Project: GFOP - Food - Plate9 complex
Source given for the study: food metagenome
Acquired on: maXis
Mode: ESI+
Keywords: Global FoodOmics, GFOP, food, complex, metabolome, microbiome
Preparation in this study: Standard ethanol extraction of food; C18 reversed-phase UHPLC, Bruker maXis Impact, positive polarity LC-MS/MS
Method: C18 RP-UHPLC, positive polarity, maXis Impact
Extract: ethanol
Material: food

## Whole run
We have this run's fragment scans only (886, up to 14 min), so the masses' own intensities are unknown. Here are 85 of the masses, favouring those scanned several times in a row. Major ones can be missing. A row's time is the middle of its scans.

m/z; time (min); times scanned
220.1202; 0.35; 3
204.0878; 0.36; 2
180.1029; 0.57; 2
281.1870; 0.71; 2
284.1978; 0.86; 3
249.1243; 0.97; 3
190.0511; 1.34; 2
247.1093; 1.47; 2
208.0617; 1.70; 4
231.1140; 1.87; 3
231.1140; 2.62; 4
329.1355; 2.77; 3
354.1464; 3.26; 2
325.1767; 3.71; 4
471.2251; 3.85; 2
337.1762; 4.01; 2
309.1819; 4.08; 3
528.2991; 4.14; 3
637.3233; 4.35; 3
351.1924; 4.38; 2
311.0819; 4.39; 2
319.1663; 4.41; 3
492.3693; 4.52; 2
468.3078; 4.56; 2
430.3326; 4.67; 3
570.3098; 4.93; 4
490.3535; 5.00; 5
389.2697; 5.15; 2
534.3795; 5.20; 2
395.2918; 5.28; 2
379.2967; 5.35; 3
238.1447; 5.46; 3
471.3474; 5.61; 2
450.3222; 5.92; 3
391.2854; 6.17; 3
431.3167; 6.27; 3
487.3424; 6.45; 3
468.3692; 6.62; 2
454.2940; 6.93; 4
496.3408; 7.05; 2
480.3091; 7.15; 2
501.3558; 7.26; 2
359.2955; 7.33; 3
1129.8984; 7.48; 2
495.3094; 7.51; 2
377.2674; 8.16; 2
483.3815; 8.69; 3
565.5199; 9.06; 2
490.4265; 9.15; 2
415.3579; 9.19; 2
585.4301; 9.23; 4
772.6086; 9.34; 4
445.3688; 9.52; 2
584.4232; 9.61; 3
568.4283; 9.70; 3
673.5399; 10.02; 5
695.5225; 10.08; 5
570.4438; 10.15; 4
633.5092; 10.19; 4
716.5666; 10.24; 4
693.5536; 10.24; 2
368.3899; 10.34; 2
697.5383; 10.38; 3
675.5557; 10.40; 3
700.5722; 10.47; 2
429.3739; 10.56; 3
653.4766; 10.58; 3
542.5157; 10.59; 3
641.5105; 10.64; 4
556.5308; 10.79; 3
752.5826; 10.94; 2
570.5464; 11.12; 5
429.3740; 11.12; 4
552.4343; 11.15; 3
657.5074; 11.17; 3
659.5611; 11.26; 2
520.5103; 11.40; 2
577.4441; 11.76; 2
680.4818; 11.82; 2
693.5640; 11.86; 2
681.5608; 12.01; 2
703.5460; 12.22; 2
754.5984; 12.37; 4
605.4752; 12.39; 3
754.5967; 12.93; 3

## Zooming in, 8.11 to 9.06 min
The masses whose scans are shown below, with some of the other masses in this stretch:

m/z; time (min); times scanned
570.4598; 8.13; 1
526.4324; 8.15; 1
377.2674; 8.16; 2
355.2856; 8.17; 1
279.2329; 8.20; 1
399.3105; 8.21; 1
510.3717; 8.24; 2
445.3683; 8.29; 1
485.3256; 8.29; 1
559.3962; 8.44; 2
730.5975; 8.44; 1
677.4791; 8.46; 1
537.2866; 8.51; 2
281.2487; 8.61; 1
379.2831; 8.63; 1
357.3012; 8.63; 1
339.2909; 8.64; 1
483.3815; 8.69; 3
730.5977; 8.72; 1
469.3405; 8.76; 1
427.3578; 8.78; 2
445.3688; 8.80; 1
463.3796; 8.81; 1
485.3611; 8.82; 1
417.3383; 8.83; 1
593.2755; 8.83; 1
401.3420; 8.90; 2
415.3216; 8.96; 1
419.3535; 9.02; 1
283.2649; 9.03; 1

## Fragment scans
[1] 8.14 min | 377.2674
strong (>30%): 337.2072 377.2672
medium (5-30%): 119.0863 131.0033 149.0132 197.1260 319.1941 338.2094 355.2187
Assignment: Composition C21H38NaO4+; not identified further. Another ion of the same compound would help confirm this.

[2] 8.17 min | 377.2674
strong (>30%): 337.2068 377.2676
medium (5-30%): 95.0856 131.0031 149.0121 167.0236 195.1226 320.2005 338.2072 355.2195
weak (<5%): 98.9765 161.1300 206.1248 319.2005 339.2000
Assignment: Composition C21H38NaO4+; not identified further. Another ion of the same compound would help confirm this. Much of the strong signal is not assigned to this ion.

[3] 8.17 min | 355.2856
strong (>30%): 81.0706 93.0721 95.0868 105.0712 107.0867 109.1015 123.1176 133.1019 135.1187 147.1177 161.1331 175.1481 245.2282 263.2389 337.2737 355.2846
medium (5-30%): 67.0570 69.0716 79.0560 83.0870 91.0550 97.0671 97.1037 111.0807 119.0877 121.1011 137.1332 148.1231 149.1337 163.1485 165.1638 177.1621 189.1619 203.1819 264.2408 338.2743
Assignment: Ion C21H39O4+, likely [M+H]+ of C21H38O4; structure open. Estimated probability 0.96.
Fragment ions:
- 355.2846 = precursor
- 263.2389 = C18H31O+
- 245.2282 = C18H29+
- 163.1485 = C12H19+
- 161.1331 = C12H17+
- 149.1337 = C11H17+
- 147.1177 = C11H15+
- 137.1332 = C10H17+
- 133.1019 = C10H13+
- 123.1176 = C9H15+
- 121.1011 = C9H13+
- 111.0807 = C7H11O+
- 109.1015 = C8H13+
- 107.0867 = C8H11+
- 105.0712 = C8H9+
- 95.0868 = C7H11+
- 91.0550 = C7H7+
- 83.0870 = C6H11+
- 81.0706 = C6H9+

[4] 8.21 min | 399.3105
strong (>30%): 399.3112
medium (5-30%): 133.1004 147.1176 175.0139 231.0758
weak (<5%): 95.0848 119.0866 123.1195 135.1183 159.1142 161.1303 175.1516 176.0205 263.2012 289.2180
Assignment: By mass alone: 147.1176 C11H15+, 135.1183 C10H15+, 119.0866 C9H11+.

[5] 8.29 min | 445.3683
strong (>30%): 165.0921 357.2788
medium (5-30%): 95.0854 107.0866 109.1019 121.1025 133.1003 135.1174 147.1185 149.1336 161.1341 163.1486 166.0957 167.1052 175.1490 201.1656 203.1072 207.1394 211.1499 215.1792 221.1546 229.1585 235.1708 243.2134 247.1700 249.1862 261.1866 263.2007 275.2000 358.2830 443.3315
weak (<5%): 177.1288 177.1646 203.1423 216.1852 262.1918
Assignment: Tentative composition C29H49O3+. Estimated probability 0.54.
Fragment ions:
- 263.2007 = C17H27O2+
- 261.1866 = C17H25O2+
- 249.1862 = C16H25O2+
- 247.1700 = C16H23O2+
- 243.2134 = C18H27+
- 235.1708 = C15H23O2+
- 221.1546 = C14H21O2+
- 211.1499 = C16H19+
- 207.1394 = C13H19O2+
- 203.1072 = C13H15O2+
- 201.1656 = C15H21+
- 177.1646 = C13H21+
- 177.1288 = C12H17O+
- 175.1490 = C13H19+
- 165.0921 = C10H13O2+
- 163.1486 = C12H19+
- 161.1341 = C12H17+
- 149.1336 = C11H17+
- 147.1185 = C11H15+
- 135.1174 = C10H15+
- 121.1025 = C9H13+
- 109.1019 = C8H13+
- 107.0866 = C8H11+
- 95.0854 = C7H11+

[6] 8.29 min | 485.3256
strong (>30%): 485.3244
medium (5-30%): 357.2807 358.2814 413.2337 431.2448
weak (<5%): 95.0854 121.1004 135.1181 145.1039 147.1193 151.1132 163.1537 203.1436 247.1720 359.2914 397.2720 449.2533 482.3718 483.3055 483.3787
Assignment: Tentative composition C28H46NaO5+.

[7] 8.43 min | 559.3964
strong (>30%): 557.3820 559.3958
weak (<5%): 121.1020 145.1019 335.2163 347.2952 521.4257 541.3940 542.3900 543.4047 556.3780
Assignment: Candidate ion formulas, none certain: C29H55N2O8+, score 0.21. By mass alone: 145.1019 C11H13+, 121.1020 C9H13+.

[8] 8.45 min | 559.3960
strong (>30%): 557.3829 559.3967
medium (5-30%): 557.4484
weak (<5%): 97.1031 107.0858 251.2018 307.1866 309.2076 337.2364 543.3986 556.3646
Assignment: Candidate ion formulas, none certain: C29H55N2O8+, score 0.27. By mass alone: 107.0858 C8H11+.

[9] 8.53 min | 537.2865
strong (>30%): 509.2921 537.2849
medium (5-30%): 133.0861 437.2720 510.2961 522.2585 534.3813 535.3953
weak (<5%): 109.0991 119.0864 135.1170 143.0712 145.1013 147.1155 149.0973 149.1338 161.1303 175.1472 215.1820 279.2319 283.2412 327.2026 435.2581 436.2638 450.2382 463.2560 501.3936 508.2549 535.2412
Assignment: Losses from the precursor: CO to 509.2921. By mass alone: 149.1338 C11H17+, 149.0973 C10H13O+, 145.1013 C11H13+, 135.1170 C10H15+, 119.0864 C9H11+.

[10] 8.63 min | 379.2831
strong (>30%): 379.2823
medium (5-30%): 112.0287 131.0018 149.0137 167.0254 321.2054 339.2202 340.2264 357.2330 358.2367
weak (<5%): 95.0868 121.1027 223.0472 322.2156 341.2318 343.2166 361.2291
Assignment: Composition C21H40NaO4+; not identified further. Another ion of the same compound would help confirm this.

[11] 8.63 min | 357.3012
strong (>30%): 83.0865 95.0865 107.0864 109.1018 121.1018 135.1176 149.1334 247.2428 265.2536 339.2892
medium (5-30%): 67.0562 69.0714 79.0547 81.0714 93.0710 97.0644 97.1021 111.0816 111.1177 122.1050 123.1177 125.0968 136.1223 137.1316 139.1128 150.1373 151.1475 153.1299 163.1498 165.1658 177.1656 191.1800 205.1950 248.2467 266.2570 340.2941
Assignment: Lipid MG 18:1 (C21H40O4, [M+H]+), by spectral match. Double-bond position and branching are not determined. Compound class: monoacylglycerol.
Fragment ions:
- 265.2536 = C18H33O+
- 247.2428 = C18H31+
- 191.1800 = C14H23+
- 177.1656 = C13H21+
- 165.1658 = C12H21+
- 163.1498 = C12H19+
- 149.1334 = C11H17+
- 139.1128 = C9H15O+
- 135.1176 = C10H15+
- 125.0968 = C8H13O+
- 123.1177 = C9H15+
- 121.1018 = C9H13+
- 111.1177 = C8H15+
- 111.0816 = C7H11O+
- 109.1018 = C8H13+
- 107.0864 = C8H11+
- 97.1021 = C7H13+
- 97.0644 = C6H9O+
- 95.0865 = C7H11+
- 93.0710 = C7H9+
- 83.0865 = C6H11+
- 81.0714 = C6H9+

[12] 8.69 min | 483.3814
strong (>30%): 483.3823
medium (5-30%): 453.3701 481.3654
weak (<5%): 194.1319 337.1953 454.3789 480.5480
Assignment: Candidate ion formulas, none certain: C27H51N2O5+, score 0.30.

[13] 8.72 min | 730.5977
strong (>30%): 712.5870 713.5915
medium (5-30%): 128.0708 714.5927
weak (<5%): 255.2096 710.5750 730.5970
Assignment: Candidate ion formulas, none certain: C40H80N3O8+, score 0.09. Losses from the precursor: H2O to 712.5870.

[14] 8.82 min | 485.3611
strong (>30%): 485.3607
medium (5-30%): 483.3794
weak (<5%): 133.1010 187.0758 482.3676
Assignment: Composition C29H50NaO4+; not identified further. Another ion of the same compound would help confirm this.

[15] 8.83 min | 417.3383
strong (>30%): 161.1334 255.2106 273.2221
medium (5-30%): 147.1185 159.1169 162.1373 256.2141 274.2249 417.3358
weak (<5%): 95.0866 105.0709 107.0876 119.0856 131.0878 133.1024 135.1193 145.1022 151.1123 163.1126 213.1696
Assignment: Tentatively Tigogenin, CC1CCC2(OC1)OC1CC3C4CCC5CC(O)CCC5(C)C4CCC3(C)C1C2C (C27H44O3, [M+H]+). Estimated probability 0.56. Class: Prenol lipids.
Ranked candidates for C27H44O3 [M+H]+:
- Tigogenin, CC1CCC2(OC1)OC1CC3C4CCC5CC(O)CCC5(C)C4CCC3(C)C1C2C 0.56
- CC1CCC2(OC1)OC1CC3C4CCC5CCC(O)CC5(C)C4CCC3(C)C1C2C 0.09
- CC1=C(CCC(C)CO)OC2CC3C4CCC5CC(O)CCC5(C)C4CCC3(C)C12 0.03
- other 0.32
Fragment ions:
- 417.3358 = precursor
- 273.2221 = C19H29O+
- 163.1126 = C11H15O+
- 161.1334 = C12H17+
- 159.1169 = C12H15+
- 147.1185 = C11H15+
- 145.1022 = C11H13+

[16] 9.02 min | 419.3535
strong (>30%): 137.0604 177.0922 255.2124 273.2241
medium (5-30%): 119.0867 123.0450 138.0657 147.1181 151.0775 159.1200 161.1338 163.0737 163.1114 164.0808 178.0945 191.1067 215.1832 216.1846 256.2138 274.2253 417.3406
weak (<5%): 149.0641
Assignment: Candidate ion formulas, none certain: C27H47O3+, score 0.67. Assuming C27H47O3+: assigned product ions: 273.2241 C19H29O+, 177.0922 C11H13O2+, 161.1338 C12H17+, 147.1181 C11H15+, 137.0604 C8H9O2+, 123.0450 C7H7O2+, 119.0867 C9H11+.

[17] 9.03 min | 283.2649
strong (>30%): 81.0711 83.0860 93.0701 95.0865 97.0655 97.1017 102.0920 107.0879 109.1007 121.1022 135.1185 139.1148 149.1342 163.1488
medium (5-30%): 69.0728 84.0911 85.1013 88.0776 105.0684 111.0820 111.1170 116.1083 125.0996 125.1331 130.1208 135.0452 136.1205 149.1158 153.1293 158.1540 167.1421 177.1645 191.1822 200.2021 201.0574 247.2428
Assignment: Ion C18H35O2+, likely [M+H]+ of C18H34O2; structure open. Estimated probability 0.83.
Fragment ions:
- 247.2428 = C18H31+
- 153.1293 = C10H17O+
- 149.1342 = C11H17+
- 135.1185 = C10H15+
- 125.1331 = C9H17+
- 121.1022 = C9H13+
- 111.1170 = C8H15+
- 111.0820 = C7H11O+
- 97.1017 = C7H13+
- 97.0655 = C6H9O+
- 95.0865 = C7H11+
- 93.0701 = C7H9+
- 85.1013 = C6H13+
- 83.0860 = C6H11+
- 81.0711 = C6H9+

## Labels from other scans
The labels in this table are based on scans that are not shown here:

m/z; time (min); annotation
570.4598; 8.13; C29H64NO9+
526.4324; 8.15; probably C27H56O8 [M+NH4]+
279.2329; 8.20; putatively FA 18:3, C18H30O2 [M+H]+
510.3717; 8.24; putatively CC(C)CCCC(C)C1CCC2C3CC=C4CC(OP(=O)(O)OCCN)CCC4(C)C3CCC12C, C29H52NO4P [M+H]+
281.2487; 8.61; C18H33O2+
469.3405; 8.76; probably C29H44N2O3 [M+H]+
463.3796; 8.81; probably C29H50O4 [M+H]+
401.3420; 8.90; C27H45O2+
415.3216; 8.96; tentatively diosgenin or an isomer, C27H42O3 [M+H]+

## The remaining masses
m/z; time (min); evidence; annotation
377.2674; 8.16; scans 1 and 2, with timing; probably [M+Na]+ of the molecule that gives 355.2856 (C21H38O4)
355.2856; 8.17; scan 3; probably C21H38O4 [M+H]+
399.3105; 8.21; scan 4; no label
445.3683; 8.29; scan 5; tentatively C29H49O3+
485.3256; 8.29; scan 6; tentatively C28H46NaO5+
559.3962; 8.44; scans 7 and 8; no label
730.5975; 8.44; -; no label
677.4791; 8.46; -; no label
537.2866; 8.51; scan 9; no label
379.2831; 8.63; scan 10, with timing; probably [M+Na]+ of the molecule that gives 357.3012 (putatively MG 18:1)
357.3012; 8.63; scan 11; putatively MG 18:1, C21H40O4 [M+H]+
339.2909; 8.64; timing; probably [M+H-H2O]+ of the molecule that gives 357.3012 (putatively MG 18:1)
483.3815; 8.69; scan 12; no label
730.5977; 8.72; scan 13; no label
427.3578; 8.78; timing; probably [M+H-2H2O]+ of the molecule that gives 463.3796 (C29H50O4)
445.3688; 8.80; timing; probably [M+H-H2O]+ of the molecule that gives 463.3796 (C29H50O4)
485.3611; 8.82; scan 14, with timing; probably [M+Na]+ of the molecule that gives 463.3796 (C29H50O4)
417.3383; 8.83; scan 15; tentatively Tigogenin, C27H44O3 [M+H]+
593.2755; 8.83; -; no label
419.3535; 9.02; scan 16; no label
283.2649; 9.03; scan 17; probably C18H34O2 [M+H]+

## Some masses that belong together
- At 8.17 min, 2 masses probably come from one molecule, C21H38O4: 355.2856 [M+H]+ and 377.2674 [M+Na]+.
- At 8.63 min, 3 masses probably come from one molecule, putatively MG 18:1 (C21H40O4): 357.3012 [M+H]+, 379.2831 [M+Na]+ and 339.2909 [M+H-H2O]+.
- At 8.81 min, 4 masses probably come from one molecule, C29H50O4: 463.3796 [M+H]+, 485.3611 [M+Na]+, 445.3688 [M+H-H2O]+ and 427.3578 [M+H-2H2O]+.